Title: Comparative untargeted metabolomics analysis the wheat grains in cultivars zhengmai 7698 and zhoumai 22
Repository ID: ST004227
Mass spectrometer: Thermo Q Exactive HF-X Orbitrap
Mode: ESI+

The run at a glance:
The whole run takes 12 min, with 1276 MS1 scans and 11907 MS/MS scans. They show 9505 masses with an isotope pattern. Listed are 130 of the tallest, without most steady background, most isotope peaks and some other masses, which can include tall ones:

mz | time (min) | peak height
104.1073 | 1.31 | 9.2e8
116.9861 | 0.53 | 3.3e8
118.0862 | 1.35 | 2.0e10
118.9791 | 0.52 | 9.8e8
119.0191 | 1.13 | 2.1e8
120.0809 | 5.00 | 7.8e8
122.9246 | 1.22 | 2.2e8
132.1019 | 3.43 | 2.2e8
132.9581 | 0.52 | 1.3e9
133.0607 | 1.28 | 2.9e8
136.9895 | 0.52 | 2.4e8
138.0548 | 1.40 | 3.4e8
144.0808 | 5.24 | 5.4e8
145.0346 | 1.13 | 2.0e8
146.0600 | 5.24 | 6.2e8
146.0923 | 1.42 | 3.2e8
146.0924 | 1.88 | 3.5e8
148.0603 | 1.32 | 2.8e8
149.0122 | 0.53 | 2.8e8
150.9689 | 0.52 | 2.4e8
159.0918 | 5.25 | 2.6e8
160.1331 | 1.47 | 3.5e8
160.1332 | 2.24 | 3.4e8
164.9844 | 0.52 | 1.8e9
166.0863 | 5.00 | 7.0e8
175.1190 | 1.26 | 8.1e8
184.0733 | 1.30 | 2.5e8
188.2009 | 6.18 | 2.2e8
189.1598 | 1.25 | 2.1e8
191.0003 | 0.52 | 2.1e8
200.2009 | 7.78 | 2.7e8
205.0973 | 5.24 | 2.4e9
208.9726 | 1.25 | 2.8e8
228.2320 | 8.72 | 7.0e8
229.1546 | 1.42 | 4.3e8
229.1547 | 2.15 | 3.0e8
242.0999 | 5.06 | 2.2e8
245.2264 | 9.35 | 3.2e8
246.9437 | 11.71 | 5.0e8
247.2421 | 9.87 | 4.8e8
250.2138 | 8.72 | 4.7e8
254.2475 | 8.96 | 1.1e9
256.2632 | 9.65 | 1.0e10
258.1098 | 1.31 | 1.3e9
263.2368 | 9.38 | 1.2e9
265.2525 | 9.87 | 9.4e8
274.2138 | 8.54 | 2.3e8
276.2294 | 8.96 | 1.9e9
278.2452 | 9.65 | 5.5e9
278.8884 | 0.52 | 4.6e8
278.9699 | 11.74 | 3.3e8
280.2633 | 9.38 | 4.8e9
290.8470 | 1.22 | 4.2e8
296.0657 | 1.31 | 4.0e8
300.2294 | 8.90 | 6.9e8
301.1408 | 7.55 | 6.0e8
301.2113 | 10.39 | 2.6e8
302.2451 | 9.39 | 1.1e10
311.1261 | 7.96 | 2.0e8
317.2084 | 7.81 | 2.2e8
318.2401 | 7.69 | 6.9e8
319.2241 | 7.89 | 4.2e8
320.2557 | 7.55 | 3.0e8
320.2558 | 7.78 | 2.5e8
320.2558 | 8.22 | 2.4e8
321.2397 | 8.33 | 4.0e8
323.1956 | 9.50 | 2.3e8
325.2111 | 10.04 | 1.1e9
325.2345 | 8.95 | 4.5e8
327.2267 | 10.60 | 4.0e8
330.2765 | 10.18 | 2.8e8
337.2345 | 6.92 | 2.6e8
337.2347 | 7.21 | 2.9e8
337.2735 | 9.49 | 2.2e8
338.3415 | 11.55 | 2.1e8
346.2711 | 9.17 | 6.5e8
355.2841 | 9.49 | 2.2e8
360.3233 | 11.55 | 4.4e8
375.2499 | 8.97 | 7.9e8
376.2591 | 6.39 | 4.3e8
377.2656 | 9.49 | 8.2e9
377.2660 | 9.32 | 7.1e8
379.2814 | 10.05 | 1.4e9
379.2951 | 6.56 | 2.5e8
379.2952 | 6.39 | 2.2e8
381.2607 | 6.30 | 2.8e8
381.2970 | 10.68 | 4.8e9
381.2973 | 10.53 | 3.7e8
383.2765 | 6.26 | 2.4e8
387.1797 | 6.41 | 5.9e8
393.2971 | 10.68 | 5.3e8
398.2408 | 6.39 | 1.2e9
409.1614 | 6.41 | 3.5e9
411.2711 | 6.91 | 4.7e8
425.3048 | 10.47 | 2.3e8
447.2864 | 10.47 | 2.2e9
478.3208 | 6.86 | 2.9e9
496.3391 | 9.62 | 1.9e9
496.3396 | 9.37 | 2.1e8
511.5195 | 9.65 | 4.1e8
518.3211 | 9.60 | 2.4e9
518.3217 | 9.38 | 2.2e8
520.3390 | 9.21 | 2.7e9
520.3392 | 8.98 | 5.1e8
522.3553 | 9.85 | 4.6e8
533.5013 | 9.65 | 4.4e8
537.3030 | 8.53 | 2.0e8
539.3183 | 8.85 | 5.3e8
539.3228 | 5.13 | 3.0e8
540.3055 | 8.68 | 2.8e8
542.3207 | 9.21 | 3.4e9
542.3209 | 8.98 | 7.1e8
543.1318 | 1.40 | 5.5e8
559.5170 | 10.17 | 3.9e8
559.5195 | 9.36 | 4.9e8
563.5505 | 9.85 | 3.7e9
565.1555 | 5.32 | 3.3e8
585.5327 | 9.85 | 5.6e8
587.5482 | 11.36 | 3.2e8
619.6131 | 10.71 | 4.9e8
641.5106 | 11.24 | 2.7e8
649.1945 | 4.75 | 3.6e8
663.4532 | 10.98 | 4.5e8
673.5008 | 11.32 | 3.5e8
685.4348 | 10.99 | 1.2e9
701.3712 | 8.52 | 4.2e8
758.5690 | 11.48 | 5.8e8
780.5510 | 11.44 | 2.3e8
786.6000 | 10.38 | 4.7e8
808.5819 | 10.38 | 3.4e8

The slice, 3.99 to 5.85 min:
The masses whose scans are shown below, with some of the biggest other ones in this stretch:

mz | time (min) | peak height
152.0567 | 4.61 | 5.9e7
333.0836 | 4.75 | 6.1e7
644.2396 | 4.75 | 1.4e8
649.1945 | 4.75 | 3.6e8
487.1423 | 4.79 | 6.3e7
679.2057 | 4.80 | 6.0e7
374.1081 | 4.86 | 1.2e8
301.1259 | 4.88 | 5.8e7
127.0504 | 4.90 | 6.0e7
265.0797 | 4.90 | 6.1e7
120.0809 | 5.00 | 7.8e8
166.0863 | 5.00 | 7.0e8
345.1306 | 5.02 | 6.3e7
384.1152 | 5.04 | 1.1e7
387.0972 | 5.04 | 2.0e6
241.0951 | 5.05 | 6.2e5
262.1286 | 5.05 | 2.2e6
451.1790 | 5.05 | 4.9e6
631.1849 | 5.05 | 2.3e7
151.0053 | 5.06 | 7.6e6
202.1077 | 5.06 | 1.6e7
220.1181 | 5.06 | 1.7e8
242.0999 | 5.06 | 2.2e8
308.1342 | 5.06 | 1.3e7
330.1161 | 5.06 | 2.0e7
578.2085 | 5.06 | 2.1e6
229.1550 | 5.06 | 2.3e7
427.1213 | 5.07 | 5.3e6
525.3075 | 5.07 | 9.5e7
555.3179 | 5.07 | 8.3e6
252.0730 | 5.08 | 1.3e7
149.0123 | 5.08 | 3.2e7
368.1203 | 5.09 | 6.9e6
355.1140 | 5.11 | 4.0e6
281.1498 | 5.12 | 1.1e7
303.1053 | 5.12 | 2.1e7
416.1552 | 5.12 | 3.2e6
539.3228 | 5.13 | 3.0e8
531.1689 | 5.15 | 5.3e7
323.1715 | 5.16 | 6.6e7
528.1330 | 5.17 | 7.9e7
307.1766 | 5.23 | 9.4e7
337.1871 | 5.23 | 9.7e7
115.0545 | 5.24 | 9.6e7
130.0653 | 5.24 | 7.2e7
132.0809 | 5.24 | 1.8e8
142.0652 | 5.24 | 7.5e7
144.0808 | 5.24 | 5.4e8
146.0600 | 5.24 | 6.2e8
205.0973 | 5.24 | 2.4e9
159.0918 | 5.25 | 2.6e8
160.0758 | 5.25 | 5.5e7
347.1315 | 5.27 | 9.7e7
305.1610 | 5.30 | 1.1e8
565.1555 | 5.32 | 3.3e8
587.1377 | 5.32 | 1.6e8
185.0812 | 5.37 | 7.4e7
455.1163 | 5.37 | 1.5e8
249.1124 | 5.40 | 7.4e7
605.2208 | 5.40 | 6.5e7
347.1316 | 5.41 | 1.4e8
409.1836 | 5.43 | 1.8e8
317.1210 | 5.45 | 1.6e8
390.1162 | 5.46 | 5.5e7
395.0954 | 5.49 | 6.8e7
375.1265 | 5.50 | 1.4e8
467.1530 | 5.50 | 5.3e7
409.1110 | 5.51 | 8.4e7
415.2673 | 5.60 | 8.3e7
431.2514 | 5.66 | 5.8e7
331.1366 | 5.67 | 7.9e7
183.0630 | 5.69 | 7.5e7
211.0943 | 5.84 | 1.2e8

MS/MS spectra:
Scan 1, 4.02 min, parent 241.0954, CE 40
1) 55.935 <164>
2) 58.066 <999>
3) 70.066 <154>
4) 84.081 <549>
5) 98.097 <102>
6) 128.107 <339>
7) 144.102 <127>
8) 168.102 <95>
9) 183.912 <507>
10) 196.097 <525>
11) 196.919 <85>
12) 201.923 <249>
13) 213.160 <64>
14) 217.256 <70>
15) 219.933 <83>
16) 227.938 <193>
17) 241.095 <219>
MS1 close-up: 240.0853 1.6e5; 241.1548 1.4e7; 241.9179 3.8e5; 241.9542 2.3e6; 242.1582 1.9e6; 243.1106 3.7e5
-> By mass alone: 98.097 C6H12N+, 84.081 C5H10N+, 70.066 C4H8N+, 58.066 C3H8N+. Possible markers: 84.081 (lysine or pipecolate immonium), 70.066 (proline immonium). The spectrum may be mixed.

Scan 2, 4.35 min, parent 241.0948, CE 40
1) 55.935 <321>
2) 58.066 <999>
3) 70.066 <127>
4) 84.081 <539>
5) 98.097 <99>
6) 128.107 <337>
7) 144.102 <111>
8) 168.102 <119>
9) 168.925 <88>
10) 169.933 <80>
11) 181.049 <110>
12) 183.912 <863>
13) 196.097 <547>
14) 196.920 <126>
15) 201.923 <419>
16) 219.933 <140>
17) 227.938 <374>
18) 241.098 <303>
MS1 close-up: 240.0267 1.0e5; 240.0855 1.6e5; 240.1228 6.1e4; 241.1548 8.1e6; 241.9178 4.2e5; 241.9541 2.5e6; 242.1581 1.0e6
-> By mass alone: 128.107 C7H14NO+, 98.097 C6H12N+, 84.081 C5H10N+, 70.066 C4H8N+, 58.066 C3H8N+. Possible markers: 84.081 (lysine or pipecolate immonium). The spectrum may be mixed.

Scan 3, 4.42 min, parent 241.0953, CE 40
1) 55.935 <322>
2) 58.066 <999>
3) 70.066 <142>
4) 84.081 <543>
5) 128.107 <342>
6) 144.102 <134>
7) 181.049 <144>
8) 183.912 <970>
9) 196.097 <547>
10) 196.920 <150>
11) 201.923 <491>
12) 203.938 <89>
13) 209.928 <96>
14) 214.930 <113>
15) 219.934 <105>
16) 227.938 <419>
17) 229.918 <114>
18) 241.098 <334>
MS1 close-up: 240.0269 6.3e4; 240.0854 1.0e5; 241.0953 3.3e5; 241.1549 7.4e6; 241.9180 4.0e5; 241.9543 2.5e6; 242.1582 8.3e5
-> By mass alone: 84.081 C5H10N+, 70.066 C4H8N+, 58.066 C3H8N+. Possible markers: 84.081 (lysine or pipecolate immonium). The spectrum may be mixed.

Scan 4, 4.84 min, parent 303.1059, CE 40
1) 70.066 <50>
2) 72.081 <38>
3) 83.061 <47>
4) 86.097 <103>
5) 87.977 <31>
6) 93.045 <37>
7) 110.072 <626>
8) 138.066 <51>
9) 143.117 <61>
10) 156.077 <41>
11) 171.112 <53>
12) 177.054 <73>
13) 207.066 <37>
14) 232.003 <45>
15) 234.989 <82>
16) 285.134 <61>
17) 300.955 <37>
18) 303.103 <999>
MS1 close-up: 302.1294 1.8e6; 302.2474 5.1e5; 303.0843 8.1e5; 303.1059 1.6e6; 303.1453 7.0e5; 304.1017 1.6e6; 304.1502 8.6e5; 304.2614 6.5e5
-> By mass alone: 156.077 C6H10N3O2+, 110.072 C5H8N3+, 93.045 C5H5N2+, 86.097 C5H12N+, 83.061 C4H7N2+, 72.081 C4H10N+, 70.066 C4H8N+. Possible markers: 110.072 (histidine immonium), 86.097 (leucine or isoleucine immonium). The spectrum may be mixed.

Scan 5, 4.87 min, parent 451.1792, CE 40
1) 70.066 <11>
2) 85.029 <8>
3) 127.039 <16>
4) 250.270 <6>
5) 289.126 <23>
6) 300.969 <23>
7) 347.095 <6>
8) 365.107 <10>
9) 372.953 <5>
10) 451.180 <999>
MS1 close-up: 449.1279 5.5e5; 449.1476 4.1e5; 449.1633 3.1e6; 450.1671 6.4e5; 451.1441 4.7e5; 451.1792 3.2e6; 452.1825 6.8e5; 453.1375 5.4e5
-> Neutral losses: C6H10O5 to 289.126. By mass alone: 127.039 C6H7O3+, 85.029 C4H5O2+, 70.066 C4H8N+. Possible markers: 70.066 (proline immonium).

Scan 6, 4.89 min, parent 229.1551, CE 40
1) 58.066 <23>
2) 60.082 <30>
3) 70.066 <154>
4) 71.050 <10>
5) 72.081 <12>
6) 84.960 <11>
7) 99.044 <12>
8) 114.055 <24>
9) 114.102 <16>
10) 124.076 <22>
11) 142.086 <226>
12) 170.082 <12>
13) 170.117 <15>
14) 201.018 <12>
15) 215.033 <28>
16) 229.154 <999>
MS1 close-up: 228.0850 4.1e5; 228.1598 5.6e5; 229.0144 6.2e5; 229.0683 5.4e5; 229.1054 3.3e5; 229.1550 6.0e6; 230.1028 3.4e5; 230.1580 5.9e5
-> [M]+ of C11H21N2O3; best candidate, uncertain: Tmap, CC(C(=O)N1CCCC1C(=O)[O-])[N+](C)(C)C. Class: Carboxylic acids and derivatives.
Ranked candidates for C11H20N2O3 [M]+: Tmap, CC(C(=O)N1CCCC1C(=O)[O-])[N+](C)(C)C: 68%; other: 32%
Peak formulas, by exact mass: 58.066 C3H8N+; 60.082 C3H10N+; 70.066 C4H8N+; 71.050 C4H7O+; 72.081 C4H10N+; 99.044 C5H7O2+; 114.055 C5H8NO2+; 124.076 C7H10NO+; 142.086 C7H12NO2+ (C4H9NO lost); 170.082 C8H12NO3+ (C3H9N lost); 229.154 C11H21N2O3+ (precursor)

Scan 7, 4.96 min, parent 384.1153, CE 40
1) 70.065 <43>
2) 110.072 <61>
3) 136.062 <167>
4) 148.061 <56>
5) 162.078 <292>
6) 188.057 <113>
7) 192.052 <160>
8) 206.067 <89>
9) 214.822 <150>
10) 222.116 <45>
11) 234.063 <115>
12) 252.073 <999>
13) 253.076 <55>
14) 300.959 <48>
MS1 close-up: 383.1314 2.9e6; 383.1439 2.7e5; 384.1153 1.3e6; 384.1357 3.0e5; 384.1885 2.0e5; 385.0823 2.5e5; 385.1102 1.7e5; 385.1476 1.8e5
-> Level 2: S-N6-succinyladenosine | C14H17N5O8 | [M+H]+ | O=C(O)CC(Nc1ncnc2c1ncn2C1OC(CO)C(O)C1O)C(=O)O. Compound class: Nucleosides, nucleotides, and analogues > Purine nucleosides.
Peak formulas, by exact mass: 188.057 C8H6N5O+; 192.052 C7H6N5O2+; 206.067 C7H12NO6+; 234.063 C9H8N5O3+

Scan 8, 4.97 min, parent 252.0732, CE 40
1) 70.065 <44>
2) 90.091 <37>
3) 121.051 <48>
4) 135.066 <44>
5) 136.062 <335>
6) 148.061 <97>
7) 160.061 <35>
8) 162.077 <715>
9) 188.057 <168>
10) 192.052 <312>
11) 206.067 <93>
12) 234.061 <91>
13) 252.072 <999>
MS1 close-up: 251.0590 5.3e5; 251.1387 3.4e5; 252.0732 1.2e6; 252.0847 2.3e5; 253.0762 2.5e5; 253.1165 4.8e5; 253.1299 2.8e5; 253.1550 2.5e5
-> Composition C9H10N5O4+; not identified further.
Peak formulas, by exact mass: 121.051 C5H5N4+; 135.066 C6H7N4+; 136.062 C5H6N5+; 162.077 C7H8N5+ (C2H2O4 lost); 188.057 C8H6N5O+ (CH2O2 + H2O lost); 192.052 C7H6N5O2+ (C2H4O2 lost); 252.072 C9H10N5O4+ (precursor)

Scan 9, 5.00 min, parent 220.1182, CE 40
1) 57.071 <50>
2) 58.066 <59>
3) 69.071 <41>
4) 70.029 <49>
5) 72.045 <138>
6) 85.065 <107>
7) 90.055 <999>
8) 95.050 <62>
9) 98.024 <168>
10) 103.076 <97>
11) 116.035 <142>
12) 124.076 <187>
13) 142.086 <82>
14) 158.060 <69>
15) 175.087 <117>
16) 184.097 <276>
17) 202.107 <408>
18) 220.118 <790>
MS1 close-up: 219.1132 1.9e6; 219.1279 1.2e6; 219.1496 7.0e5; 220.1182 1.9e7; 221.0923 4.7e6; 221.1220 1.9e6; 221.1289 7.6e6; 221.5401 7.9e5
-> Putatively pantothenic acid (C9H17NO5, [M+H]+): CC(C)(CO)C(O)C(=O)NCCC(=O)O.
Peak formulas, by exact mass: 57.071 C4H9+; 69.071 C5H9+; 70.029 C3H4NO+; 72.045 C3H6NO+; 85.065 C5H9O+; 90.055 C3H8NO2+; 95.050 C6H7O+; 98.024 C4H4NO2+; 103.076 C5H11O2+ (*C(O)C(C)(C)CO); 116.035 C4H6NO3+ (*C(=O)NCCC(=O)O); 124.076 C7H10NO+; 142.086 C7H12NO2+ (C2H6O3 lost); 184.097 C9H14NO3+ (2 H2O lost); 202.107 C9H16NO4+ (H2O lost); 220.118 C9H18NO5+ (precursor)

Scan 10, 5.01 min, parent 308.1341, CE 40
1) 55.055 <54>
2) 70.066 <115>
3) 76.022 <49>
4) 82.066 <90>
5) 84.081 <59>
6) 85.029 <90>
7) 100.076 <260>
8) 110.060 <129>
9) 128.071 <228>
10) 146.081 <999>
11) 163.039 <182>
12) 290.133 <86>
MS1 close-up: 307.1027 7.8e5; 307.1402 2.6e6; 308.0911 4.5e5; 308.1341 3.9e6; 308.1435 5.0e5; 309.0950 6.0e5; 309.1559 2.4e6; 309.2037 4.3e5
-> Ion C12H22NO8+, likely [M+H]+ of C12H21NO8; structure open.
Peak formulas, by exact mass: 55.055 C4H7+; 70.066 C4H8N+; 82.066 C5H8N+; 84.081 C5H10N+; 85.029 C4H5O2+; 100.076 C5H10NO+; 110.060 C6H8NO+; 128.071 C6H10NO2+; 146.081 C6H12NO3+; 163.039 C9H7O3+

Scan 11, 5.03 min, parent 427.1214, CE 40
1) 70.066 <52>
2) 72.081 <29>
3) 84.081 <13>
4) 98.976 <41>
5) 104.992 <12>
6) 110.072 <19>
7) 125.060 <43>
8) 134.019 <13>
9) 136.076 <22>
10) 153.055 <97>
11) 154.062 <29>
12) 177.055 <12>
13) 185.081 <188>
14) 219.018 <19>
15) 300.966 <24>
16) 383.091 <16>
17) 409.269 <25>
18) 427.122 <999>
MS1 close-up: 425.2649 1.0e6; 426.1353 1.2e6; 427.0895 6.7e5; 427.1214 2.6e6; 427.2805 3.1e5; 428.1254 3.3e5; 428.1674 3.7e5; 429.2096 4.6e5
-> By mass alone: 125.060 C7H9O2+, 110.072 C5H8N3+, 84.081 C5H10N+, 72.081 C4H10N+, 70.066 C4H8N+. Possible markers: 70.066 (proline immonium).

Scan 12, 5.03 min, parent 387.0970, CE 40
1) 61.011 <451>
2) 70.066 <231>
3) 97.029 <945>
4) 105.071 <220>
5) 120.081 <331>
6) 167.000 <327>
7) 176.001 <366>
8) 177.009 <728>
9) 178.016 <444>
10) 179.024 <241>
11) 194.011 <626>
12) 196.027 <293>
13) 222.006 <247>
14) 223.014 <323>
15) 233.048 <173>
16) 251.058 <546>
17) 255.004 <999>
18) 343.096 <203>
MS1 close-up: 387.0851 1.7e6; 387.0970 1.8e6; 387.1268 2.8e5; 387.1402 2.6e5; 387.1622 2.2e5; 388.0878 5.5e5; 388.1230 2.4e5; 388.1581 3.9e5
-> By mass alone: 120.081 C8H10N+, 105.071 C8H9+, 97.029 C5H5O2+, 70.066 C4H8N+. Possible markers: 120.081 (phenylalanine immonium), 70.066 (proline immonium). Formula candidates: C14H19N4O7S+, score 0.45. The spectrum may be mixed.

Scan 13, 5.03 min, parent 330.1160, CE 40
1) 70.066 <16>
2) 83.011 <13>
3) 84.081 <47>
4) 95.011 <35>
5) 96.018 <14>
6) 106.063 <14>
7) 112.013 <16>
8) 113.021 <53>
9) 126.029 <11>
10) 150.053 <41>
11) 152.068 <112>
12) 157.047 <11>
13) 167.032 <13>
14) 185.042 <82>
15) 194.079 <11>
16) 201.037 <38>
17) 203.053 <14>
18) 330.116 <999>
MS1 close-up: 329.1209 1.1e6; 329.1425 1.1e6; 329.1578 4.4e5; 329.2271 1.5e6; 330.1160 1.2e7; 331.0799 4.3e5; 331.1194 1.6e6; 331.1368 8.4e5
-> Elutes with scan 10, and together they fit one molecule, C12H21NO8, as [M+H]+ there and [M+Na]+ here. That would make the ion C12H21NNaO8+.
Peak formulas, by exact mass: 70.066 C4H8N+; 83.011 C2H4NaO2+; 84.081 C5H10N+; 95.011 C3H4NaO2+; 106.063 C5H9NNa+; 113.021 C3H6NaO3+; 150.053 C6H9NNaO2+; 152.068 C6H11NNaO2+; 157.047 C5H10NaO4+; 167.032 C6H8NaO4+; 185.042 C6H10NaO5+; 194.079 C8H13NNaO3+; 201.037 C6H10NaO6+; 203.053 C6H12NaO6+; 330.116 C12H21NNaO8+ (precursor)

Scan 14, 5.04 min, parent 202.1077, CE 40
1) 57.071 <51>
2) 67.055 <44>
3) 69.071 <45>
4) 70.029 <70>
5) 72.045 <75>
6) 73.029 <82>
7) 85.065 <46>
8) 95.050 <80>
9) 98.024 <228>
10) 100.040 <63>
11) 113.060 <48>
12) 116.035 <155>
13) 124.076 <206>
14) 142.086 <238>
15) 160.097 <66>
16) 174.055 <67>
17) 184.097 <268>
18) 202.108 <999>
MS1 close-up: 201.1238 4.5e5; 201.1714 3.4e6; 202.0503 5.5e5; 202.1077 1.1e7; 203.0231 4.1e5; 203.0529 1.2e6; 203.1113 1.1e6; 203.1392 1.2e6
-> Elutes with scan 9, and together they fit one molecule, C9H17NO5, as [M+H]+ there and [M+H-H2O]+ here. The ion is then C9H16NO4+.
Peak formulas, by exact mass: 57.071 C4H9+; 67.055 C5H7+; 69.071 C5H9+; 70.029 C3H4NO+; 72.045 C3H6NO+; 73.029 C3H5O2+; 85.065 C5H9O+; 95.050 C6H7O+; 98.024 C4H4NO2+; 100.040 C4H6NO2+; 113.060 C6H9O2+ (C3H7NO2 lost); 116.035 C4H6NO3+ (C5H10O lost); 124.076 C7H10NO+ (C2H6O3 lost); 142.086 C7H12NO2+ (C2H4O2 lost); 160.097 C7H14NO3+ (C2H2O lost); 184.097 C9H14NO3+ (H2O lost); 202.108 C9H16NO4+ (precursor)

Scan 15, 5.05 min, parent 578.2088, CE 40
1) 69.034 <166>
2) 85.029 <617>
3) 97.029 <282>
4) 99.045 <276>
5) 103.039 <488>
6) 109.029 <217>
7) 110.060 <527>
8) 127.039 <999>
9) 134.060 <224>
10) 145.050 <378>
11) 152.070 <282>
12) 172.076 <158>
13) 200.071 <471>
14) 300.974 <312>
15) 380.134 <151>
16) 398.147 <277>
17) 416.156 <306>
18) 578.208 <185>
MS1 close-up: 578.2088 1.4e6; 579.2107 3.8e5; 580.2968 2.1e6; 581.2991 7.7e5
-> Ion C24H36NO15+, likely [M+H]+ of C24H35NO15; structure open. Class: Saccharolipids.
Peak formulas, by exact mass: 69.034 C4H5O+; 85.029 C4H5O2+; 97.029 C5H5O2+; 99.045 C5H7O2+; 103.039 C4H7O3+; 109.029 C6H5O2+; 110.060 C6H8NO+; 127.039 C6H7O3+; 134.060 C8H8NO+; 145.050 C6H9O4+; 152.070 C8H10NO2+; 172.076 C11H10NO+; 200.071 C12H10NO2+; 380.134 C18H22NO8+; 398.147 C18H24NO9+; 416.156 C18H26NO10+; 578.208 C24H36NO15+ (precursor)

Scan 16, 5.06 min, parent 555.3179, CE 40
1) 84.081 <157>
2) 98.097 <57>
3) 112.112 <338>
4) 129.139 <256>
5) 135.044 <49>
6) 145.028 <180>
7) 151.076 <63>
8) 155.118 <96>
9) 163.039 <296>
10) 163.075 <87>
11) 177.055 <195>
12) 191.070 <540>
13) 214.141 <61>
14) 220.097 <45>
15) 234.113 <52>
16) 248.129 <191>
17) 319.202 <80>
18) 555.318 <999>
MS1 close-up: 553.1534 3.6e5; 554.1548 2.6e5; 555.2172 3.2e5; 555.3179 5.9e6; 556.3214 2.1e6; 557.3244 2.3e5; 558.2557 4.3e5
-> Ion C30H43N4O6+, likely [M+H]+ of C30H42N4O6; structure open.
Peak formulas, by exact mass: 84.081 C5H10N+; 98.097 C6H12N+; 112.112 C7H14N+; 129.139 C7H17N2+; 135.044 C8H7O2+; 145.028 C9H5O2+; 151.076 C9H11O2+; 155.118 C8H15N2O+; 163.039 C9H7O3+; 163.075 C10H11O2+; 177.055 C10H9O3+; 191.070 C11H11O3+; 220.097 C12H14NO3+; 234.113 C13H16NO3+; 248.129 C14H18NO3+; 319.202 C18H27N2O3+; 555.318 C30H43N4O6+ (precursor)

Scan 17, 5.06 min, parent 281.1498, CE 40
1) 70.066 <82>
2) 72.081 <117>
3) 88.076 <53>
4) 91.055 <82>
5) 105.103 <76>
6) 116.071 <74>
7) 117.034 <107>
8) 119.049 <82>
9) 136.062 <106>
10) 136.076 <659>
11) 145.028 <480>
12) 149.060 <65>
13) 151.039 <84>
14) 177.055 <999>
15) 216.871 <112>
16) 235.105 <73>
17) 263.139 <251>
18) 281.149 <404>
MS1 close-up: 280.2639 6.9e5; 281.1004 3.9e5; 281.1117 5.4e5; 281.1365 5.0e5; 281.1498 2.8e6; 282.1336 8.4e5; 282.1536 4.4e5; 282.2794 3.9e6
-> Ion C14H21N2O4+, likely [M+H]+ of C14H20N2O4; structure open.
Ranked candidates for C14H20N2O4 [M+H]+: COc1cc(C=CC(O)=NCCC(O)CN)ccc1O: 7%; COc1cc(C=CC(=O)NCC(O)CCN)ccc1O: 4%; other: 89%
Peak formulas, by exact mass: 70.066 C4H8N+; 72.081 C4H10N+; 88.076 C4H10NO+; 91.055 C7H7+; 105.103 C4H13N2O+; 116.071 C5H10NO2+; 117.034 C8H5O+; 119.049 C8H7O+; 136.076 C8H10NO+; 145.028 C9H5O2+; 149.060 C9H9O2+; 151.039 C8H7O3+; 177.055 C10H9O3+; 263.139 C14H19N2O3+ (H2O lost); 281.149 C14H21N2O4+ (precursor)

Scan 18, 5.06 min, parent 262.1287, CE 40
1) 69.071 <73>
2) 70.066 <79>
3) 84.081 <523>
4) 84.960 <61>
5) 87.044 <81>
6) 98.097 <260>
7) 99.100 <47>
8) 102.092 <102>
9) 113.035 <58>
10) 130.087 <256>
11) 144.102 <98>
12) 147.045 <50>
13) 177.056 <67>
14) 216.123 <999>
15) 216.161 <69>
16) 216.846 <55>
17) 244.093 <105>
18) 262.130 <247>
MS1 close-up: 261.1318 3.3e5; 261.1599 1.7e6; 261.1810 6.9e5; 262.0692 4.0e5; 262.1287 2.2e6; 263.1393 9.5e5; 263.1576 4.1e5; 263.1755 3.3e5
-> Ion C11H20NO6+, likely [M+H]+ of C11H19NO6; structure open. Class: Carboxylic acids and derivatives.
Peak formulas, by exact mass: 69.071 C5H9+; 70.066 C4H8N+; 84.081 C5H10N+; 87.044 C4H7O2+; 98.097 C6H12N+; 102.092 C5H12NO+; 130.087 C6H12NO2+; 144.102 C7H14NO2+; 147.045 C9H7O2+; 177.056 C10H9O3+; 216.123 C10H18NO4+ (CH2O2 lost); 262.130 C11H20NO6+ (precursor)

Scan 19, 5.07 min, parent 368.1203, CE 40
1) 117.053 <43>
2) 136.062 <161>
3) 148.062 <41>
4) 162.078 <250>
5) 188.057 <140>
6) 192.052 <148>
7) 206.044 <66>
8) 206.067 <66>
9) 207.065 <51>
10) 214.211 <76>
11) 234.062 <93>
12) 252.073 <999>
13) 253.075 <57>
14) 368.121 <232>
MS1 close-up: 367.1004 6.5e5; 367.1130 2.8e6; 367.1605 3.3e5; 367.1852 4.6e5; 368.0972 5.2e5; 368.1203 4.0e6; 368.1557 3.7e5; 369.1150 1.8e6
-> Ion C14H18N5O7+, likely [M+H]+ of C14H17N5O7; structure open. Class: Purine nucleosides.
Ranked candidates for C14H17N5O7 [M+H]+: O=C(O)CC(Nc1ncnc2c1ncn2C1CC(O)C(CO)O1)C(=O)O (in silico): 21%; other: 79%
Peak formulas, by exact mass: 148.062 C6H6N5+; 188.057 C8H6N5O+; 192.052 C7H6N5O2+; 207.065 C11H11O4+; 252.073 C9H10N5O4+; 368.121 C14H18N5O7+ (precursor)

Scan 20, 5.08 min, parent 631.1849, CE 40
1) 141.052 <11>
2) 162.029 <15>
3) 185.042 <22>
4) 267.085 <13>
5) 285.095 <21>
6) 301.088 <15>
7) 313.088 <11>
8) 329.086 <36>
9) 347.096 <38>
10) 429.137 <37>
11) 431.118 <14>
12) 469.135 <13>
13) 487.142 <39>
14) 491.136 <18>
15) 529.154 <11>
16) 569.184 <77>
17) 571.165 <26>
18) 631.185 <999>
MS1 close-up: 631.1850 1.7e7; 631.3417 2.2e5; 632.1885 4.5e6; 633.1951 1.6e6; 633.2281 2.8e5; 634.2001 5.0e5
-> Ion C25H36NaO17+, likely [M+Na]+ of C25H36O17; structure open.
Peak formulas, by exact mass: 141.052 C5H10NaO3+; 162.029 C7H7NaO3+•; 185.042 C6H10NaO5+; 267.085 C11H16NaO6+; 285.095 C11H18NaO7+; 313.088 C21H13O3+; 347.096 C12H20NaO10+; 429.137 C17H26NaO11+; 487.142 C19H28NaO13+; 529.154 C21H30NaO14+; 569.184 C24H34NaO14+ (CH2O3 lost); 571.165 C23H32NaO15+ (C2H4O2 lost); 631.185 C25H36NaO17+ (precursor)

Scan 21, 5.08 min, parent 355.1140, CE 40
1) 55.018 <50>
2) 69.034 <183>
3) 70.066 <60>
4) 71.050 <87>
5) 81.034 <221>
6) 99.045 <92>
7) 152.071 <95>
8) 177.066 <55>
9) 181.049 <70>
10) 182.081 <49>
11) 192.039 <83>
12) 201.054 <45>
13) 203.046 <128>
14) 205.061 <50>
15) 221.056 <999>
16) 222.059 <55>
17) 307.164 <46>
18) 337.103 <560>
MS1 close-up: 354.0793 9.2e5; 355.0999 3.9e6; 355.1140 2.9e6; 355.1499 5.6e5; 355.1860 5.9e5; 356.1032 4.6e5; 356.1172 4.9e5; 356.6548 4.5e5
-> Ion C15H19N2O8+, likely [M+H]+ of C15H18N2O8; structure open.
Peak formulas, by exact mass: 55.018 C3H3O+; 69.034 C4H5O+; 70.066 C4H8N+; 71.050 C4H7O+; 81.034 C5H5O+; 99.045 C5H7O2+; 152.071 C8H10NO2+; 177.066 C9H9N2O2+; 181.049 C9H9O4+; 182.081 C9H12NO3+; 201.054 C12H9O3+; 203.046 C10H7N2O3+; 205.061 C10H9N2O3+; 221.056 C10H9N2O4+; 337.103 C15H17N2O7+ (H2O lost)

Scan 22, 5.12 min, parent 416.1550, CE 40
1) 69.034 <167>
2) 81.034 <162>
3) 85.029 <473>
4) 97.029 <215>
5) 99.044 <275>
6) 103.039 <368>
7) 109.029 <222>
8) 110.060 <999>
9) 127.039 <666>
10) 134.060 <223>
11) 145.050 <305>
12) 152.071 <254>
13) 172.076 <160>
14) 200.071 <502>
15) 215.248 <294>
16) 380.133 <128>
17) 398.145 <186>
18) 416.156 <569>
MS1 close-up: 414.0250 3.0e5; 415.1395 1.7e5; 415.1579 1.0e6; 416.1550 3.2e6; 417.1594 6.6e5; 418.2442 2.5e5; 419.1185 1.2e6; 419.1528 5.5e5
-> Composition C18H26NO10+; not identified further. Class: Saccharolipids.
Peak formulas, by exact mass: 69.034 C4H5O+; 81.034 C5H5O+; 85.029 C4H5O2+; 97.029 C5H5O2+; 99.044 C5H7O2+; 103.039 C4H7O3+; 109.029 C6H5O2+; 110.060 C6H8NO+; 127.039 C6H7O3+; 134.060 C8H8NO+; 145.050 C6H9O4+; 152.071 C8H10NO2+; 172.076 C11H10NO+; 200.071 C12H10NO2+; 380.133 C18H22NO8+ (2 H2O lost); 398.145 C18H24NO9+ (H2O lost); 416.156 C18H26NO10+ (precursor)

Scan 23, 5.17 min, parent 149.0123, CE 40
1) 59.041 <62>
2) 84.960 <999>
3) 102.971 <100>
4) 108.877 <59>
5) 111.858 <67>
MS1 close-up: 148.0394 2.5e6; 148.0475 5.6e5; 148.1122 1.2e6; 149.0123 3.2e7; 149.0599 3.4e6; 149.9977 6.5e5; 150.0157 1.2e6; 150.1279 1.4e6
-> Likely inorganic or metal-containing ion.

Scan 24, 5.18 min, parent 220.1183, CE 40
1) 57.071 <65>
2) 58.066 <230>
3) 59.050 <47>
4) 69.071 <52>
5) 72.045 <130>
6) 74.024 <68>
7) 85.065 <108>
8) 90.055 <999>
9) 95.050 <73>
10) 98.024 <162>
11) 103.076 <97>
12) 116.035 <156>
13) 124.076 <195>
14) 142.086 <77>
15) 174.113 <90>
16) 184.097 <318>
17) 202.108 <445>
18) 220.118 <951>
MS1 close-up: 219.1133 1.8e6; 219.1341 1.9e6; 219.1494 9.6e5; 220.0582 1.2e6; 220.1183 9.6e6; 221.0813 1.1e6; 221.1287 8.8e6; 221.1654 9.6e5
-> pantothenic acid, C9H17NO5, [M+H]+, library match (level 2). SMILES CC(C)(CO)C(O)C(=O)NCCC(=O)O.
Peak formulas, by exact mass: 57.071 C4H9+; 59.050 C3H7O+; 69.071 C5H9+; 72.045 C3H6NO+; 85.065 C5H9O+; 90.055 C3H8NO2+; 95.050 C6H7O+; 98.024 C4H4NO2+; 103.076 C5H11O2+ (*C(O)C(C)(C)CO); 116.035 C4H6NO3+ (*C(=O)NCCC(=O)O); 124.076 C7H10NO+; 142.086 C7H12NO2+ (C2H6O3 lost); 174.113 C8H16NO3+ (CH2O2 lost); 184.097 C9H14NO3+ (2 H2O lost); 202.108 C9H16NO4+ (H2O lost); 220.118 C9H18NO5+ (precursor)

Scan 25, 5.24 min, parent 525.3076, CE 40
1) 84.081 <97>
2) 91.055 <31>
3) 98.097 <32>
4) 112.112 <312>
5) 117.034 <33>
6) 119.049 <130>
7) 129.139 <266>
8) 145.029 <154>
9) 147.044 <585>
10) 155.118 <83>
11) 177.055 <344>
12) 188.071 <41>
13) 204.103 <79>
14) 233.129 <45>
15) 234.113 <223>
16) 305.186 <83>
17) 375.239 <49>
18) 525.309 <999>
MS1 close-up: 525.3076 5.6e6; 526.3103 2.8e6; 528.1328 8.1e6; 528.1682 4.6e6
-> [M+H]+ of C29H40N4O5; a weak lead is COc1cc(C=CC(=O)N(CCCNCCCCNCCCN)C(=O)C=Cc2ccc(O)cc2)ccc1O or something close to it.
Ranked candidates for C29H40N4O5 [M+H]+: COc1cc(C=CC(=O)N(CCCNCCCCNCCCN)C(=O)C=Cc2ccc(O)cc2)ccc1O: 35%; other: 65%
Peak formulas, by exact mass: 84.081 C5H10N+; 91.055 C7H7+; 98.097 C6H12N+; 112.112 C7H14N+; 117.034 C8H5O+; 119.049 C8H7O+; 129.139 C7H17N2+; 145.029 C9H5O2+; 147.044 C9H7O2+; 155.118 C8H15N2O+; 177.055 C10H9O3+; 188.071 C11H10NO2+; 204.103 C12H14NO2+; 233.129 C13H17N2O2+; 234.113 C13H16NO3+; 305.186 C17H25N2O3+; 375.239 C20H31N4O3+; 525.309 C29H41N4O5+ (precursor)

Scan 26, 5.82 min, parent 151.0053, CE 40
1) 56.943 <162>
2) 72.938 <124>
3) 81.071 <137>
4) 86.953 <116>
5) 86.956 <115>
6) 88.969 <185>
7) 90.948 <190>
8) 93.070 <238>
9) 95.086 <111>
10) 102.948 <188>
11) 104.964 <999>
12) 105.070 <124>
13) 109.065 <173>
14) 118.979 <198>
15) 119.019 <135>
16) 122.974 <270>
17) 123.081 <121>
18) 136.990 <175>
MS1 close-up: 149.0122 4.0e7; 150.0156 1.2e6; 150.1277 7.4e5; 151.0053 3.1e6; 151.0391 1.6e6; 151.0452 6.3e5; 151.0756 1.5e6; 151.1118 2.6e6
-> Likely inorganic or metal-containing ion. The spectrum may be mixed.

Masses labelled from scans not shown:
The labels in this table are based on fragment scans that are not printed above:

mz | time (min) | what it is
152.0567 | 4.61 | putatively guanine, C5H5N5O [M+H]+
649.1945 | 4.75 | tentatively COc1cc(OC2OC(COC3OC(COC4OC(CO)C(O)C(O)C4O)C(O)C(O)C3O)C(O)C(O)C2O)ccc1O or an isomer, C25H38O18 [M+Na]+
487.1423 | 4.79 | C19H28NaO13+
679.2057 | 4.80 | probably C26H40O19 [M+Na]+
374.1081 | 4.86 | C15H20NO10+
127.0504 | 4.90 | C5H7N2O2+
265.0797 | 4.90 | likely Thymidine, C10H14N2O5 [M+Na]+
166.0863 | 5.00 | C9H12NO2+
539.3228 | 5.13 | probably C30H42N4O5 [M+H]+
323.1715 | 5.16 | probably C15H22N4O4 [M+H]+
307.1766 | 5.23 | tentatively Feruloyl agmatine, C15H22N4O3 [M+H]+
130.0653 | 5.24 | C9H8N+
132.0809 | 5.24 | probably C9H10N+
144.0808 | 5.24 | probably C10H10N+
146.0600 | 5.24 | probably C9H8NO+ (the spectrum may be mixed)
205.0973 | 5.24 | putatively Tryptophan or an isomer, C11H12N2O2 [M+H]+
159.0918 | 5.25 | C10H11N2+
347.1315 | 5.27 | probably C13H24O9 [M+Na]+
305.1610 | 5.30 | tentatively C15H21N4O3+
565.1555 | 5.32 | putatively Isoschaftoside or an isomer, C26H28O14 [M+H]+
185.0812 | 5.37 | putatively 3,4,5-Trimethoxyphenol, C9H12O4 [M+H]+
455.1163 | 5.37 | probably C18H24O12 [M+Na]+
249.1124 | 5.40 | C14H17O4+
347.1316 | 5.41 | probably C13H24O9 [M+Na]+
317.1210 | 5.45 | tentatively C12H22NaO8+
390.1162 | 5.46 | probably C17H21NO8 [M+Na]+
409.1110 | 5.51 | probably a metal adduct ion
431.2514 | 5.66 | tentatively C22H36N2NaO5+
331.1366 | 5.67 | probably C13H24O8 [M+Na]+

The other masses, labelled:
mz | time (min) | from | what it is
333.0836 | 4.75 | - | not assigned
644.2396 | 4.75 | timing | probably [M+NH4]+ of the molecule that gives 649.1945 (C25H38O18)
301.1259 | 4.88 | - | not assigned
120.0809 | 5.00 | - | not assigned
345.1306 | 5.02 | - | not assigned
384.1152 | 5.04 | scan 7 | putatively S-N6-succinyladenosine, C14H17N5O8 [M+H]+
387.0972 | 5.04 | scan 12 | not assigned
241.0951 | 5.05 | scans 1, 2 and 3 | not assigned
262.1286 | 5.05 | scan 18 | probably C11H19NO6 [M+H]+
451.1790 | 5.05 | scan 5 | not assigned
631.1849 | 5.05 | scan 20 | probably C25H36O17 [M+Na]+
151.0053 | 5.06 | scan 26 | probably an inorganic or metal-containing ion
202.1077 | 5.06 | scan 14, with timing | probably [M+H-H2O]+ of the molecule that gives 220.1181 (putatively pantothenic acid)
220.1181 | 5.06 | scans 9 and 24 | putatively pantothenic acid, C9H17NO5 [M+H]+
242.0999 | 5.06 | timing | probably [M+Na]+ of the molecule that gives 220.1181 (putatively pantothenic acid)
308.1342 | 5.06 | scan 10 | probably C12H21NO8 [M+H]+
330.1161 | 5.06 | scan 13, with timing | probably [M+Na]+ of the molecule that gives 308.1342 (C12H21NO8)
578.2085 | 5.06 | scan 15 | probably C24H35NO15 [M+H]+
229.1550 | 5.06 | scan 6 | tentatively Tmap, C11H21N2O3 [M]+
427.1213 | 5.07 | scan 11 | not assigned
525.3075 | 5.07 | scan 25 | tentatively COc1cc(C=CC(=O)N(CCCNCCCCNCCCN)C(=O)C=Cc2ccc(O)cc2)ccc1O or an isomer, C29H40N4O5 [M+H]+
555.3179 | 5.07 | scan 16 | probably C30H42N4O6 [M+H]+
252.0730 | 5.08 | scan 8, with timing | C9H10N5O4+, probably an in-source fragment of the molecule that gives 368.1203 (C14H17N5O7)
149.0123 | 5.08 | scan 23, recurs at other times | probably an inorganic or metal-containing ion (perhaps background, or a peak's tail)
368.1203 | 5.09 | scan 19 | probably C14H17N5O7 [M+H]+
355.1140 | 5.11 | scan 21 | probably C15H18N2O8 [M+H]+
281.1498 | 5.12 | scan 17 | probably C14H20N2O4 [M+H]+
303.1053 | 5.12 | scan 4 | not assigned
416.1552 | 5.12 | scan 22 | C18H26NO10+
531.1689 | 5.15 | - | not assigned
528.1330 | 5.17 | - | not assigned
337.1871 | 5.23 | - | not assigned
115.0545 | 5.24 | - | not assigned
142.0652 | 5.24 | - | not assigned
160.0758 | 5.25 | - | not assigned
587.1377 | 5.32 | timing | probably [M+Na]+ of the molecule that gives 565.1555 (putatively Isoschaftoside or an isomer)
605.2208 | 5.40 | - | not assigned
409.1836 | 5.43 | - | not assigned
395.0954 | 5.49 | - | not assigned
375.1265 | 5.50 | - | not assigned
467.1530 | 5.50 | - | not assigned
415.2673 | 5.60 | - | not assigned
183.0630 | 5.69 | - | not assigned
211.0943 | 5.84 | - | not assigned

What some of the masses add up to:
- At 4.75 min, 2 masses probably come from one molecule, tentatively COc1cc(OC2OC(COC3OC(COC4OC(CO)C(O)C(O)C4O)C(O)C(O)C3O)C(O)C(O)C2O)ccc1O or an isomer (C25H38O18): 649.1945 [M+Na]+ and 644.2396 [M+NH4]+.
- At 5.06 min, 3 masses probably come from one molecule, putatively pantothenic acid (C9H17NO5): 220.1181 [M+H]+, 242.0999 [M+Na]+ and 202.1077 [M+H-H2O]+.
- At 5.06 min, 2 masses probably come from one molecule, C12H21NO8: 308.1342 [M+H]+ and 330.1161 [M+Na]+.
- At 5.09 min, 2 masses probably come from one molecule, C14H17N5O7: 368.1203 [M+H]+ and 252.0730 fragment.
- At 5.32 min, 2 masses probably come from one molecule, putatively Isoschaftoside or an isomer (C26H28O14): 565.1555 [M+H]+ and 587.1377 [M+Na]+.